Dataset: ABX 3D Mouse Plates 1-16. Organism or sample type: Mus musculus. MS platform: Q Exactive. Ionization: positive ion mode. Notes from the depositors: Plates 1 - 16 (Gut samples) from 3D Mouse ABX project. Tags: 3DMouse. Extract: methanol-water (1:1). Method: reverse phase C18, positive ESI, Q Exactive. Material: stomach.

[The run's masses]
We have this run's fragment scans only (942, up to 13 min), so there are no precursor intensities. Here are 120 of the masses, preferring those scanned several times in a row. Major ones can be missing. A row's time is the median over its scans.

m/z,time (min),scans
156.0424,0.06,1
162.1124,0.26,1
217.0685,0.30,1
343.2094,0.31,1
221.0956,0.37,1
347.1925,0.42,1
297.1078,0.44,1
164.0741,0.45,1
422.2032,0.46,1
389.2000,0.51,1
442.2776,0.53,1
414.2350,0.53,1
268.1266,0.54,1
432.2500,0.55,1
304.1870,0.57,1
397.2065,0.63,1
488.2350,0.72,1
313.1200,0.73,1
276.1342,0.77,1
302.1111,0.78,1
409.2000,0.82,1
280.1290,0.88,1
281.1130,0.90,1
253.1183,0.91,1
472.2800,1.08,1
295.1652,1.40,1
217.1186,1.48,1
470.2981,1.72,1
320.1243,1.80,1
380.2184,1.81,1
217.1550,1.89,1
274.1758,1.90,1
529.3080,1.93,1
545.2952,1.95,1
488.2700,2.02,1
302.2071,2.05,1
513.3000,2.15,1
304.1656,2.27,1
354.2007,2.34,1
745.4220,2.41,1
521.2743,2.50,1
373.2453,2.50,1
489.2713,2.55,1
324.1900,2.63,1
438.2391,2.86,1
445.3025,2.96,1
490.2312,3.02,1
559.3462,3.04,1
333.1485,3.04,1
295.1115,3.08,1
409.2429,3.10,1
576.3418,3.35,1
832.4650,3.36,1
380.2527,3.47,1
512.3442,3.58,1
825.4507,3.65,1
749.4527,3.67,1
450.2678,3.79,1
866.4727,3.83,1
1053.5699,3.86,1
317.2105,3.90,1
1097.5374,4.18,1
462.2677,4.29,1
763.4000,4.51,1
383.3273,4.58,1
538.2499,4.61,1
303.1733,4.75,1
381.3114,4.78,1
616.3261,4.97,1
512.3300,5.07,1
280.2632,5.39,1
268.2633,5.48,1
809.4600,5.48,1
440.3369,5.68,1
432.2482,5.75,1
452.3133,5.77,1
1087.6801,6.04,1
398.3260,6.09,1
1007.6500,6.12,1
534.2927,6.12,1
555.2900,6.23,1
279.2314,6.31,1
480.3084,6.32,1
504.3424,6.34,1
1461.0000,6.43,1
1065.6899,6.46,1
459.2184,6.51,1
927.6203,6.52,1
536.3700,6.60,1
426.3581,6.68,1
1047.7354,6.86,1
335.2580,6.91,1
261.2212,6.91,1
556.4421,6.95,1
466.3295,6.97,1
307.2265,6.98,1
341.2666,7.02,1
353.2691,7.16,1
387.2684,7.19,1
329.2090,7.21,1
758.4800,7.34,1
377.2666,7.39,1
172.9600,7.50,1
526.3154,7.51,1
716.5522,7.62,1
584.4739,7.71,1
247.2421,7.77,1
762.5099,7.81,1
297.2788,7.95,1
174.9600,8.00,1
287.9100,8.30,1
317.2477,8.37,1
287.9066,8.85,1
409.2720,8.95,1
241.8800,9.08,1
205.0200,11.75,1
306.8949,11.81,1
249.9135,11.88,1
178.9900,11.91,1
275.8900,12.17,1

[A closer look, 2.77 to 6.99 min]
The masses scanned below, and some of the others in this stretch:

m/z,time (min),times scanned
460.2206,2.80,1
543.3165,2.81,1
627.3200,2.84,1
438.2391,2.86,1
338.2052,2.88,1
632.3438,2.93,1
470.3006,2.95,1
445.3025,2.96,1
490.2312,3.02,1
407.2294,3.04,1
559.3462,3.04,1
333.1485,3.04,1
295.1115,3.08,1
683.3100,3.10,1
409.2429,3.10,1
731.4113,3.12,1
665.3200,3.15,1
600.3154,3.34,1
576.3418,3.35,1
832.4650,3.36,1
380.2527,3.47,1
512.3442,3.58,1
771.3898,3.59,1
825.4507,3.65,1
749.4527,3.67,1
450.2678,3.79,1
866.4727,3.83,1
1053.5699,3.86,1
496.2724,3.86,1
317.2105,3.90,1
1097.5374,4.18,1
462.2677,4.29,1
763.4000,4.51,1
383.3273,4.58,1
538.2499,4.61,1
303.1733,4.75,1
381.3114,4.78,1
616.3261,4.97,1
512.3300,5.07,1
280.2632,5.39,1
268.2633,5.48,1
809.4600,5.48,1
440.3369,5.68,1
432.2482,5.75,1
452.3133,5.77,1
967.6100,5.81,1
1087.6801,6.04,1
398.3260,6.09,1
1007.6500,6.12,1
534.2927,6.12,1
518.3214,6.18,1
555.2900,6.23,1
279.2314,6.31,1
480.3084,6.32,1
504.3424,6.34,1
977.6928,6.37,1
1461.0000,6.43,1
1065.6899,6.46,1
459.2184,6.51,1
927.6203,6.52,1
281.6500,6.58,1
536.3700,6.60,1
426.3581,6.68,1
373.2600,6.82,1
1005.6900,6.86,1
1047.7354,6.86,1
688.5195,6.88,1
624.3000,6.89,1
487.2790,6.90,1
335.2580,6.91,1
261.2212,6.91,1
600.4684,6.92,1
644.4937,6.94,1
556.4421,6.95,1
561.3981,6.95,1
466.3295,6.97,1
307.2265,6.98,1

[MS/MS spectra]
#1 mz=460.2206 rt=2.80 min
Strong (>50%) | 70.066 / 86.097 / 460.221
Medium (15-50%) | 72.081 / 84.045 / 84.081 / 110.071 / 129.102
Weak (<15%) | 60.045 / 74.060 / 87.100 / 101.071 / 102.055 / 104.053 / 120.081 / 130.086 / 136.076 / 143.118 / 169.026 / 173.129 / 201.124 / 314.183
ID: C25H31N3NaO4+; most likely C25H31N3O4 as [M+Na]+. No structure assigned. (p = 0.76).
Chance of each structure for C25H31N3O4 [M+Na]+:
  Dicoumaroyl Spermidine, O=C(C=Cc1ccc(O)cc1)NCCCCNCCCNC(=O)C=Cc1ccc(O)cc1 0.14
  O=C1CC(c2ccc(O)cc2)NCCCN(C(=O)C=Cc2ccc(O)cc2)CCCCN1 0.13
  Lunarine, O=C1CCC23C=CC(=O)NCCCCNCCCNC(=O)C=Cc4ccc(c2c4)OC3C1 0.08
  none of these 0.65
Peak formulas, by exact mass:
  60.045 C2H6NO+
  70.066 C4H8N+
  72.081 C4H10N+
  74.060 C3H8NO+
  84.045 C4H6NO+
  84.081 C5H10N+
  86.097 C5H12N+
  101.071 C4H9N2O+
  102.055 C4H8NO2+
  110.071 C5H8N3+
  120.081 C8H10N+
  129.102 C6H13N2O+
  130.086 C6H12NO2+
  136.076 C8H10NO+
  143.118 C7H15N2O+
  169.026 C9H6NaO2+
  173.129 C8H17N2O2+
  201.124 C9H17N2O3+
  314.183 C16H25N3NaO2+ loss of C9H6O2
  460.221 precursor

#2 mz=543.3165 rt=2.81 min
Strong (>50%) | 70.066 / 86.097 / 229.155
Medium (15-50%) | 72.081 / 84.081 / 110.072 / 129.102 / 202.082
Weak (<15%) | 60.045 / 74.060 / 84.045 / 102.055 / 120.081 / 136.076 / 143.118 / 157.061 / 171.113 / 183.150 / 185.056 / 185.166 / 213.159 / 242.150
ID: Ion formula probably C24H43N6O8+. The call may need more than this one scan. (p = 0.59).
Peak formulas, by exact mass:
  60.045 C2H6NO+
  70.066 C4H8N+
  72.081 C4H10N+
  74.060 C3H8NO+
  84.045 C4H6NO+
  84.081 C5H10N+
  86.097 C5H12N+
  102.055 C4H8NO2+
  110.072 C5H8N3+
  120.081 C8H10N+
  129.102 C6H13N2O+
  136.076 C8H10NO+
  143.118 C7H15N2O+
  157.061 C6H9N2O3+
  171.113 C8H15N2O2+
  183.150 C10H19N2O+
  185.056 C7H9N2O4+
  185.166 C10H21N2O+
  202.082 C7H12N3O4+
  213.159 C11H21N2O2+
  229.155 C11H21N2O3+
  242.150 C11H20N3O3+

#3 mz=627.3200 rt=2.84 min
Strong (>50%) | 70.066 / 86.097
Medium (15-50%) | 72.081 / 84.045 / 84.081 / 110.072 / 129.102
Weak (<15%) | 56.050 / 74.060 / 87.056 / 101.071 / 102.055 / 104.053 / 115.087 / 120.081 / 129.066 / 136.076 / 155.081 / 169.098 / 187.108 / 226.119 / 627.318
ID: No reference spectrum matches. Ranked ion formulas (unconfirmed): C24H47N6O13+ 0.10. Fragments with one fitting formula: 136.076 C8H10NO+, 129.102 C6H13N2O+, 129.066 C5H9N2O2+, 120.081 C8H10N+, 110.072 C5H8N3+, 102.055 C4H8NO2+, 101.071 C4H9N2O+, 86.097 C5H12N+, 84.081 C5H10N+, 84.045 C4H6NO+, 74.060 C3H8NO+, 72.081 C4H10N+, 70.066 C4H8N+. Possible markers: 110.072 (histidine immonium), 86.097 (leucine or isoleucine immonium), 84.081 (lysine or pipecolate immonium).

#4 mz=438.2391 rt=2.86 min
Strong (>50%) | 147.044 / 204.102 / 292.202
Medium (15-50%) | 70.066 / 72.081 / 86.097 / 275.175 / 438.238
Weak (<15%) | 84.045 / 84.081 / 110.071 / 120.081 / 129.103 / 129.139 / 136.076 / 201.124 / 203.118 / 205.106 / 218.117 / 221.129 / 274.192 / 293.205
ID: Comes out with scan 1, and the two masses fit one molecule, C25H31N3O4, as [M+Na]+ there and [M+H]+ here. C25H31N3O4, [M+H]+: Dicoumaroyl Spermidine or an isomer (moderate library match). C(CCNC(=O)C=Cc1ccc(O)cc1)NCCCCNC(=O)C=Cc1ccc(O)cc1.
Peak formulas, by exact mass:
  72.081 C4H10N+
  129.139 C7H17N2+
  147.044 C9H7O2+
  203.118 C12H15N2O+
  204.102 C12H14NO2+
  221.129 C12H17N2O2+
  274.192 C16H24N3O+ loss of C9H8O3
  275.175 C16H23N2O2+ loss of C9H9NO2
  292.202 C16H26N3O2+ loss of C9H6O2
  438.238 precursor

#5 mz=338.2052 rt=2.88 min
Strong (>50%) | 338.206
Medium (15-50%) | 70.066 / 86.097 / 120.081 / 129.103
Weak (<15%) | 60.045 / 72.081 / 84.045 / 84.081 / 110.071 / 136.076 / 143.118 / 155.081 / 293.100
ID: C15H29N3NaO4+; most likely C15H29N3O4 as [M+Na]+. No structure assigned. Another ion of the same compound would help confirm this. (p = 0.88).
Peak formulas, by exact mass:
  60.045 C2H6NO+
  70.066 C4H8N+
  72.081 C4H10N+
  84.045 C4H6NO+
  84.081 C5H10N+
  86.097 C5H12N+
  110.071 C5H8N3+
  120.081 C8H10N+
  129.103 C6H13N2O+
  136.076 C8H10NO+
  143.118 C7H15N2O+ loss of C8H14NNaO3
  155.081 C7H11N2O2+ loss of C8H18NNaO2
  338.206 precursor

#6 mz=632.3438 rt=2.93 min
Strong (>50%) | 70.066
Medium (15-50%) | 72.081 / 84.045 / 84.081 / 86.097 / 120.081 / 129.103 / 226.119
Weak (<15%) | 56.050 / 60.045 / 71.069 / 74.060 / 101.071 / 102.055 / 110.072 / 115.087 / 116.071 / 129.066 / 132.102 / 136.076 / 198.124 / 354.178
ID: Ion formula probably C30H46N7O8+. (p = 0.61).
Peak formulas, by exact mass:
  60.045 C2H6NO+
  70.066 C4H8N+
  72.081 C4H10N+
  74.060 C3H8NO+
  84.045 C4H6NO+
  84.081 C5H10N+
  86.097 C5H12N+
  101.071 C4H9N2O+
  102.055 C4H8NO2+
  110.072 C5H8N3+
  115.087 C5H11N2O+
  116.071 C5H10NO2+
  120.081 C8H10N+
  129.066 C5H9N2O2+
  129.103 C6H13N2O+
  132.102 C6H14NO2+
  136.076 C8H10NO+
  198.124 C9H16N3O2+
  226.119 C10H16N3O3+
  354.178 C15H24N5O5+

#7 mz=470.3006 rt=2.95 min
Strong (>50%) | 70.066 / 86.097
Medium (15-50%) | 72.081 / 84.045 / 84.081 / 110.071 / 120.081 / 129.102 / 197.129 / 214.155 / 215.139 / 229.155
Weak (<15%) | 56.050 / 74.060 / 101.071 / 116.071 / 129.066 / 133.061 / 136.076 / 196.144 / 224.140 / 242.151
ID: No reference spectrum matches. Ranked ion formulas (unconfirmed): C27H40N3O4+ 0.13. Fragments with one fitting formula: 136.076 C8H10NO+, 129.102 C6H13N2O+, 129.066 C5H9N2O2+, 120.081 C8H10N+, 116.071 C5H10NO2+, 110.071 C5H8N3+, 101.071 C4H9N2O+, 86.097 C5H12N+, 84.081 C5H10N+, 84.045 C4H6NO+, 74.060 C3H8NO+, 72.081 C4H10N+, 70.066 C4H8N+, 56.050 C3H6N+. Possible markers: 120.081 (phenylalanine immonium), 110.071 (histidine immonium), 86.097 (leucine or isoleucine immonium).

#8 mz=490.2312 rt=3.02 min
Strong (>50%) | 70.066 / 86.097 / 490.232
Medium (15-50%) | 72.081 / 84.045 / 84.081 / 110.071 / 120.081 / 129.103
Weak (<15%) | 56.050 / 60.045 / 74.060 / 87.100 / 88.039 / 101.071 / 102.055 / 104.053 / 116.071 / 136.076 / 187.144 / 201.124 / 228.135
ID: Tentatively COc1cc(C=CC(=O)N(CCCCN)CCCNC(=O)C=Cc2ccc(O)cc2)ccc1O or a related isomer (C26H33N3O5, [M+Na]+). Another ion of the same compound would help confirm this. (p = 0.51).
Peak formulas, by exact mass:
  56.050 C3H6N+
  60.045 C2H6NO+
  70.066 C4H8N+
  72.081 C4H10N+
  74.060 C3H8NO+
  84.045 C4H6NO+
  84.081 C5H10N+
  86.097 C5H12N+
  88.039 C3H6NO2+
  101.071 C4H9N2O+
  102.055 C4H8NO2+
  110.071 C5H8N3+
  116.071 C5H10NO2+
  120.081 C8H10N+
  129.103 C6H13N2O+
  136.076 C8H10NO+
  187.144 C9H19N2O2+
  201.124 C9H17N2O3+
  228.135 C10H18N3O3+
  490.232 precursor

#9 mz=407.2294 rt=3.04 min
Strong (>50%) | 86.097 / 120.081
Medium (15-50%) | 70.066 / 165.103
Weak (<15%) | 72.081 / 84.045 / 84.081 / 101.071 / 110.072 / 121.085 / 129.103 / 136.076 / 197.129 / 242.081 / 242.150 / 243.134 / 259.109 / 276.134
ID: C20H31N4O5+; most likely C20H30N4O5 as [M+H]+. No structure assigned. (p = 0.98).
Chance of each structure for C20H30N4O5 [M+H]+:
  Gln-Phe-Ile, CCC(C)C(NC(=O)C(Cc1ccccc1)NC(=O)C(N)CCC(N)=O)C(=O)O 0.15
  none of these 0.85
Peak formulas, by exact mass:
  70.066 C4H8N+
  72.081 C4H10N+
  84.045 C4H6NO+
  84.081 C5H10N+
  86.097 C5H12N+
  110.072 C5H8N3+
  120.081 C8H10N+
  129.103 C6H13N2O+
  136.076 C8H10NO+
  165.103 C9H13N2O+
  197.129 C10H17N2O2+
  242.150 C11H20N3O3+ loss of C9H11NO2
  243.134 C11H19N2O4+ loss of C9H12N2O
  259.109 C14H15N2O3+ loss of C6H16N2O2
  276.134 C14H18N3O3+ loss of C6H13NO2

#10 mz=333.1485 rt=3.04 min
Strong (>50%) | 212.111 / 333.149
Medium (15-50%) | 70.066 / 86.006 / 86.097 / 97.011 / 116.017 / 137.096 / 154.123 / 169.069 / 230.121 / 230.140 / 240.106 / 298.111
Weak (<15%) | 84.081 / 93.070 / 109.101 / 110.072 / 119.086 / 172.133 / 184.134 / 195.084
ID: C14H25N2O5S+; most likely C14H24N2O5S as [M+H]+. No structure assigned. (p = 0.89).
Chance of each structure for C14H24N2O5S [M+H]+:
  O=C(O)CCCCCCCC1NC(C(=O)NCC(=O)O)CS1 (in silico) 0.17
  none of these 0.83
Peak formulas, by exact mass:
  70.066 C4H8N+
  84.081 C5H10N+
  86.006 C3H4NS+
  86.097 C5H12N+
  93.070 C7H9+
  97.011 C5H5S+
  109.101 C8H13+
  116.017 C4H6NOS+
  119.086 C9H11+
  137.096 C9H13O+ loss of C5H12N2O4S
  154.123 C9H16NO+ loss of C5H9NO4S
  169.069 C9H13OS+ loss of C5H12N2O4
  172.133 C9H18NO2+ loss of C5H7NO3S
  184.134 C10H18NO2+ loss of C4H7NO3S
  195.084 C11H15OS+ loss of C3H10N2O4
  212.111 C11H18NOS+ loss of C3H7NO4
  230.121 C11H20NO2S+ loss of C3H5NO3
  230.140 C11H20NO4+ loss of C3H5NOS
  240.106 C12H18NO2S+ loss of C2H7NO3
  298.111 C14H20NO4S+ loss of H2O + NH3
  333.149 precursor

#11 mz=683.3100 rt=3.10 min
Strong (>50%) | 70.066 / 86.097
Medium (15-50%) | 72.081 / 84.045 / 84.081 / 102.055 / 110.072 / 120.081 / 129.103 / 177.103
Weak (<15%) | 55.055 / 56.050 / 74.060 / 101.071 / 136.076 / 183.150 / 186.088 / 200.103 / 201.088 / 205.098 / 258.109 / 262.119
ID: Ion formula probably C30H47N6O10S+. A better scan would help confirm this. (p = 0.58).
Peak formulas, by exact mass:
  55.055 C4H7+
  70.066 C4H8N+
  72.081 C4H10N+
  74.060 C3H8NO+
  84.045 C4H6NO+
  84.081 C5H10N+
  86.097 C5H12N+
  101.071 C4H9N2O+
  102.055 C4H8NO2+
  110.072 C5H8N3+
  120.081 C8H10N+
  129.103 C6H13N2O+
  136.076 C8H10NO+
  177.103 C10H13N2O+
  183.150 C10H19N2O+
  186.088 C7H12N3O3+
  205.098 C11H13N2O2+
  258.109 C10H16N3O5+
  262.119 C13H16N3O3+

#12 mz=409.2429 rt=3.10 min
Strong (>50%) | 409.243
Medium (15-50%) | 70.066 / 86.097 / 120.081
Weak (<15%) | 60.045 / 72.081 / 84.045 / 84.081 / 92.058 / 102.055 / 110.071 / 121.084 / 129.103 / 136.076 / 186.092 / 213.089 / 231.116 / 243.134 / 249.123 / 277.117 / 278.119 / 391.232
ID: C18H34N4NaO5+; most likely C18H34N4O5 as [M+Na]+. No structure assigned. Another ion of the same compound would help confirm this. (p = 0.83).
Peak formulas, by exact mass:
  60.045 C2H6NO+
  70.066 C4H8N+
  72.081 C4H10N+
  84.045 C4H6NO+
  84.081 C5H10N+
  86.097 C5H12N+
  102.055 C4H8NO2+
  110.071 C5H8N3+
  120.081 C8H10N+
  129.103 C6H13N2O+
  136.076 C8H10NO+
  186.092 C12H12NO+
  243.134 C11H19N2O4+ loss of C7H15N2NaO
  277.117 C12H18N2NaO4+ loss of C6H16N2O
  391.232 C18H32N4NaO4+ loss of H2O
  409.243 precursor

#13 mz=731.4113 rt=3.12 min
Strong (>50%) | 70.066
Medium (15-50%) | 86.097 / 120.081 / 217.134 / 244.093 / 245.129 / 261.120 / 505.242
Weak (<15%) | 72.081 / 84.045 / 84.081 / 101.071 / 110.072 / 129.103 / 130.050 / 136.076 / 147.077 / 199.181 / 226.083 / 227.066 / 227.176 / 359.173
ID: Ion formula probably C35H55N8O9+. (p = 0.65).
Peak formulas, by exact mass:
  70.066 C4H8N+
  72.081 C4H10N+
  84.045 C4H6NO+
  84.081 C5H10N+
  86.097 C5H12N+
  101.071 C4H9N2O+
  110.072 C5H8N3+
  120.081 C8H10N+
  129.103 C6H13N2O+
  130.050 C5H8NO3+
  136.076 C8H10NO+
  147.077 C5H11N2O3+
  199.181 C11H23N2O+
  217.134 C13H17N2O+
  227.066 C9H11N2O5+
  227.176 C12H23N2O2+
  244.093 C9H14N3O5+
  245.129 C14H17N2O2+
  261.120 C9H17N4O5+
  505.242 C23H33N6O7+

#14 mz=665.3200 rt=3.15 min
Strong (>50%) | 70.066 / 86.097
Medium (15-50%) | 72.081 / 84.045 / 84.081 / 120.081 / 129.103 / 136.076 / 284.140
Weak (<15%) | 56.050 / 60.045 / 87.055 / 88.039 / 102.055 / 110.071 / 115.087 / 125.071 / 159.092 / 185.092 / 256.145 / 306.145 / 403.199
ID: Ion formula probably C27H50N7O8S2+. The selected precursor is its M+1 isotope peak. (p = 0.70)

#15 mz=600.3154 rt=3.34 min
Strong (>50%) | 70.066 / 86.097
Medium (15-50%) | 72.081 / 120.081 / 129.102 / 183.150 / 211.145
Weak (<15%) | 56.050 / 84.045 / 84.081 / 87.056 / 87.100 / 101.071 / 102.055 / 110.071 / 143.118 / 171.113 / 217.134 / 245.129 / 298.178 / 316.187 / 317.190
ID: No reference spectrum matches. No confident formula. Fragments with one fitting formula: 171.113 C8H15N2O2+, 143.118 C7H15N2O+, 129.102 C6H13N2O+, 120.081 C8H10N+, 110.071 C5H8N3+, 102.055 C4H8NO2+, 101.071 C4H9N2O+, 86.097 C5H12N+, 84.081 C5H10N+, 84.045 C4H6NO+, 72.081 C4H10N+, 70.066 C4H8N+. Possible markers: 120.081 (phenylalanine immonium), 86.097 (leucine or isoleucine immonium), 70.066 (proline immonium).

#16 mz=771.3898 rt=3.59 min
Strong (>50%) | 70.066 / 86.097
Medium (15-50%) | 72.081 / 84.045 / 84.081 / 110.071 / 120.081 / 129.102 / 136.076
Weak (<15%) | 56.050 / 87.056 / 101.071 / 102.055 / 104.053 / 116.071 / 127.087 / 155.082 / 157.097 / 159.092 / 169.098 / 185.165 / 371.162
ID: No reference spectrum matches. No confident formula. Fragments with one fitting formula: 169.098 C8H13N2O2+, 136.076 C8H10NO+, 129.102 C6H13N2O+, 120.081 C8H10N+, 110.071 C5H8N3+, 101.071 C4H9N2O+, 86.097 C5H12N+, 84.081 C5H10N+, 84.045 C4H6NO+, 72.081 C4H10N+, 70.066 C4H8N+, 56.050 C3H6N+. Possible markers: 136.076 (tyrosine immonium), 120.081 (phenylalanine immonium), 110.071 (histidine immonium).

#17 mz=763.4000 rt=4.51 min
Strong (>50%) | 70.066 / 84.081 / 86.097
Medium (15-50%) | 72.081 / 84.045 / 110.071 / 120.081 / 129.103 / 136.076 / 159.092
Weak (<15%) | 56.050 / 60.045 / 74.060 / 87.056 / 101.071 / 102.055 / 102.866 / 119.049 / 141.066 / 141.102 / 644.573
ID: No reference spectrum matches. No confident formula. Fragments with one fitting formula: 159.092 C10H11N2+, 136.076 C8H10NO+, 129.103 C6H13N2O+, 120.081 C8H10N+, 110.071 C5H8N3+, 102.055 C4H8NO2+, 101.071 C4H9N2O+, 86.097 C5H12N+, 84.081 C5H10N+, 84.045 C4H6NO+, 72.081 C4H10N+, 70.066 C4H8N+, 60.045 C2H6NO+, 56.050 C3H6N+. Possible markers: 159.092 (tryptophan immonium), 136.076 (tyrosine immonium), 120.081 (phenylalanine immonium).

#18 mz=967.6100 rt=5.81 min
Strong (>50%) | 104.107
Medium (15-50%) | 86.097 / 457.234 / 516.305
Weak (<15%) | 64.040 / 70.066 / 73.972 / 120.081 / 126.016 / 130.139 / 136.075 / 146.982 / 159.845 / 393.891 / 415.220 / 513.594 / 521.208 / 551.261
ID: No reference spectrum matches. No confident formula. Fragments with one fitting formula: 120.081 C8H10N+, 104.107 C5H14NO+, 86.097 C5H12N+, 70.066 C4H8N+. Possible markers: 104.107 (choline), 86.097 (leucine or isoleucine immonium).

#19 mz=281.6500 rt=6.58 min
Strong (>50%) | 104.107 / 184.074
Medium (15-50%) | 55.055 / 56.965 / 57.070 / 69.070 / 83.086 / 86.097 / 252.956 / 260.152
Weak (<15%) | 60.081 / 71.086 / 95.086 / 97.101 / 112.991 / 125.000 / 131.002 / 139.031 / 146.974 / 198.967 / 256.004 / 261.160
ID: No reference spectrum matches. No confident formula. Fragments with one fitting formula: 71.086 C5H11+, 69.070 C5H9+, 60.081 C3H10N+, 57.070 C4H9+, 55.055 C4H7+.

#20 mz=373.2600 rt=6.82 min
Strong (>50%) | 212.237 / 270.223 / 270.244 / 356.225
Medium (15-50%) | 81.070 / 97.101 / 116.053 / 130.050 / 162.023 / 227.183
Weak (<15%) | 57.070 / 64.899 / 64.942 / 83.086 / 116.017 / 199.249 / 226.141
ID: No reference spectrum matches. No confident formula. Fragments with one fitting formula: 130.050 C5H8NO3+, 97.101 C7H13+, 83.086 C6H11+, 81.070 C6H9+, 57.070 C4H9+.

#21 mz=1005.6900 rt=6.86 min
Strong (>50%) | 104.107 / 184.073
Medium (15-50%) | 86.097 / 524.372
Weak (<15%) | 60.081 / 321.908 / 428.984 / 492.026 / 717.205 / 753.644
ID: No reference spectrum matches. No confident formula. Fragments with one fitting formula: 104.107 C5H14NO+, 86.097 C5H12N+, 60.081 C3H10N+. Possible markers: 104.107 (choline).

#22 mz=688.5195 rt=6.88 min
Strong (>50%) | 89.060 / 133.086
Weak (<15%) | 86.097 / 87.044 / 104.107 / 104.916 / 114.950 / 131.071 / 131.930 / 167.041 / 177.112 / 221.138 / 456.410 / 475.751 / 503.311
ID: C34H74NO12+; most likely C34H70O12 as [M+NH4]+. No structure assigned. (p = 0.87).
Chance of each structure for C34H70O12 [M+NH4]+:
  CCCCCCCCCCCCOCCOCCOCCOCCOCCOCCOCCOCCOCCOCCOCCO 0.36
  CCCCCCCCCCC(C)OCCOCCOCCOCCOCCOCCOCCOCCOCCOCCOCCO (in silico) 0.04
  none of these 0.60
Peak formulas, by exact mass:
  89.060 C4H9O2+
  133.086 C6H13O3+
  177.112 C8H17O4+

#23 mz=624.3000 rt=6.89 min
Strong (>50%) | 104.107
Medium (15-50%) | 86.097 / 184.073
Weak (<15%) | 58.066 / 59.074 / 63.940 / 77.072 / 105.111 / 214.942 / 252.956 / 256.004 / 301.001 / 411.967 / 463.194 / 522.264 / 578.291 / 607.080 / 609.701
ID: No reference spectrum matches. No confident formula. Fragments with one fitting formula: 104.107 C5H14NO+, 86.097 C5H12N+. Possible markers: 104.107 (choline).

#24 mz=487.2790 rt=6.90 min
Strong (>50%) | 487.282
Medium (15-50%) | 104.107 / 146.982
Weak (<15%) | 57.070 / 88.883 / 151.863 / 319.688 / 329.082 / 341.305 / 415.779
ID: Ion formula probably C23H45NaO7P+. A better scan would help confirm this.

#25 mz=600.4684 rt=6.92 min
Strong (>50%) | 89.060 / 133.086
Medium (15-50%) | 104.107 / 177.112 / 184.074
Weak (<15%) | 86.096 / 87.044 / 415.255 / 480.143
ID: [M+NH4]+ of C30H62O10; probably Polidocanol, CCCCCCCCCCCCOCCOCCOCCOCCOCCOCCOCCOCCOCCO or a near isomer. (p = 0.86).
Peak formulas, by exact mass:
  87.044 C4H7O2+
  89.060 C4H9O2+
  133.086 C6H13O3+
  177.112 C8H17O4+
  415.255 C18H39O10+ loss of C12H27N

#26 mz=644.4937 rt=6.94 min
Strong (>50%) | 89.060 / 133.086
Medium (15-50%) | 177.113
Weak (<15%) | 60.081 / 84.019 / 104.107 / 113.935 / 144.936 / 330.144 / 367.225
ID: Tentatively CCCCCCCCCCCCOCCOCCOCCOCCOCCOCCOCCOCCOCCOCCO or a related isomer (C32H66O11, [M+NH4]+). (p = 0.63).
Peak formulas, by exact mass:
  89.060 C4H9O2+
  133.086 C6H13O3+
  177.113 C8H17O4+

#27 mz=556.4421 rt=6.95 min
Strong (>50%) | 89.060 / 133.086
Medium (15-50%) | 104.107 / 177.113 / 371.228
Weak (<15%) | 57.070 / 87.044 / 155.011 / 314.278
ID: [M+NH4]+ of C28H58O9; probably Octaethylene glycol monododecyl ether, CCCCCCCCCCCCOCCOCCOCCOCCOCCOCCOCCOCCO or a near isomer. (p = 0.73).
Peak formulas, by exact mass:
  89.060 C4H9O2+
  133.086 C6H13O3+
  177.113 C8H17O4+
  371.228 C16H35O9+ loss of C12H27N

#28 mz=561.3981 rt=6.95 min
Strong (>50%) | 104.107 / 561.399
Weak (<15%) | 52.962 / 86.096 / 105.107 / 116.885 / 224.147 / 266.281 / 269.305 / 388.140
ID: Elutes with scan 27, and the two masses fit one molecule, C28H58O9, as [M+NH4]+ there and [M+Na]+ here. That would make the ion C28H58NaO9+.

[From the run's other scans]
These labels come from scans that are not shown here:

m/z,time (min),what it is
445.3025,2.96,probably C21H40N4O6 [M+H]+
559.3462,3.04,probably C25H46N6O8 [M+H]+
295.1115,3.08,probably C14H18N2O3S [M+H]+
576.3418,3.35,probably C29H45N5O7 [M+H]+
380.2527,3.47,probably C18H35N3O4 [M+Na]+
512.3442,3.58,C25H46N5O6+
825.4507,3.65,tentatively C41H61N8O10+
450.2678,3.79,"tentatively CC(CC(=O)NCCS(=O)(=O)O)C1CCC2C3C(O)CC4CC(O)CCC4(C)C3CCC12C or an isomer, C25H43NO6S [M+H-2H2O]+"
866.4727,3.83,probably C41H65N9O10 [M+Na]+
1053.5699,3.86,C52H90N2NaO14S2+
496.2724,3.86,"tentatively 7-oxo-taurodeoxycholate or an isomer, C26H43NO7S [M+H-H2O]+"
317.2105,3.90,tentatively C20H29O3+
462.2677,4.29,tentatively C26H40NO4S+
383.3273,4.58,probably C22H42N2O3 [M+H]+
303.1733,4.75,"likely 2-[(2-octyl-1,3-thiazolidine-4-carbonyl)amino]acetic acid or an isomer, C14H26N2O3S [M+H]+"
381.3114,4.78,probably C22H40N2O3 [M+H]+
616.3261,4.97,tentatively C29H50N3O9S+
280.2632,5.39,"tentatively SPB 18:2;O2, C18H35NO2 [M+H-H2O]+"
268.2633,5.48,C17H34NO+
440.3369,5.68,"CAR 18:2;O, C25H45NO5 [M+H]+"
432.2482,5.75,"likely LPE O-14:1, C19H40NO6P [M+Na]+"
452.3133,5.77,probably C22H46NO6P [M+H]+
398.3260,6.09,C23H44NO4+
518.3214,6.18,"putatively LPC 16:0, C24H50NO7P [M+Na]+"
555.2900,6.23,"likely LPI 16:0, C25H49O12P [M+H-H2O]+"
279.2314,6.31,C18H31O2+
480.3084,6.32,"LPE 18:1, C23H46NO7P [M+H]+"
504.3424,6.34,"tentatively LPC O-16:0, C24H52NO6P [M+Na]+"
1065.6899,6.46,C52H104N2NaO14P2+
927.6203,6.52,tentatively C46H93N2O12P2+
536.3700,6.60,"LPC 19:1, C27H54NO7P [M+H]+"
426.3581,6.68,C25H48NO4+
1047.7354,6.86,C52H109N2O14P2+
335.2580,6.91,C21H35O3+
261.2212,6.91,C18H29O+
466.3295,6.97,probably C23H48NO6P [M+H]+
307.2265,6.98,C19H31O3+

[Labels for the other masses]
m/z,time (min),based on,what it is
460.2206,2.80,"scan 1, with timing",probably [M+Na]+ of the molecule that gives 438.2391 (tentatively Dicoumaroyl Spermidine or an isomer)
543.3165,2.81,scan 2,tentatively C24H43N6O8+
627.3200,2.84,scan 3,no label
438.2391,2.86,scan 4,"tentatively Dicoumaroyl Spermidine or an isomer, C25H31N3O4 [M+H]+"
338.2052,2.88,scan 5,probably C15H29N3O4 [M+Na]+
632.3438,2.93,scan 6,tentatively C30H46N7O8+
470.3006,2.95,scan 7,no label
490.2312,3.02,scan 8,"tentatively COc1cc(C=CC(=O)N(CCCCN)CCCNC(=O)C=Cc2ccc(O)cc2)ccc1O or an isomer, C26H33N3O5 [M+Na]+"
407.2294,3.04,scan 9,probably C20H30N4O5 [M+H]+
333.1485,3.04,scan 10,probably C14H24N2O5S [M+H]+
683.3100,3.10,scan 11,tentatively C30H47N6O10S+
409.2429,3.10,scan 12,probably C18H34N4O5 [M+Na]+
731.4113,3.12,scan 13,tentatively C35H55N8O9+
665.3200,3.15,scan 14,perhaps an isotope peak of C27H50N7O8S2+
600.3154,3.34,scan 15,no label
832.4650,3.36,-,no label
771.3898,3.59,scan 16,no label
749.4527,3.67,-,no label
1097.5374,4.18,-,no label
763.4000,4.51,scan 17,no label
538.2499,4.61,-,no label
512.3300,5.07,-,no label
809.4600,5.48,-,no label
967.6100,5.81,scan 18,no label
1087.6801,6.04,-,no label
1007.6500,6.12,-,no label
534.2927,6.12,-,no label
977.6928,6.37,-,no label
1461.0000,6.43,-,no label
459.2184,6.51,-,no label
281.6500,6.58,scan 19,no label
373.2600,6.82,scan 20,no label
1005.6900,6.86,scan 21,no label
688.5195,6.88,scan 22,"probably C34H70O12 [M+NH4]+, in a PEG-type series, so probably a contaminant"
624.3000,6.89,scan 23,no label
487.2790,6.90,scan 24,tentatively C23H45NaO7P+
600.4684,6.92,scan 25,"likely Polidocanol or an isomer, C30H62O10 [M+NH4]+, usually a lab contaminant"
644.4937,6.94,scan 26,"tentatively CCCCCCCCCCCCOCCOCCOCCOCCOCCOCCOCCOCCOCCOCCO or an isomer, C32H66O11 [M+NH4]+, usually a lab contaminant"
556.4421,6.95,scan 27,"likely Octaethylene glycol monododecyl ether or an isomer, C28H58O9 [M+NH4]+, usually a lab contaminant"
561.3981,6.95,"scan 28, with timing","probably [M+Na]+ of the molecule that gives 556.4421 (likely Octaethylene glycol monododecyl ether or an isomer), usually a lab contaminant"

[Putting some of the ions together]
- At 2.86 min, 2 masses probably come from one molecule, tentatively Dicoumaroyl Spermidine or an isomer (C25H31N3O4): 438.2391 [M+H]+ and 460.2206 [M+Na]+.
- At 6.95 min, 2 masses probably come from one molecule, likely Octaethylene glycol monododecyl ether or an isomer (C28H58O9), usually a lab contaminant: 556.4421 [M+NH4]+ and 561.3981 [M+Na]+.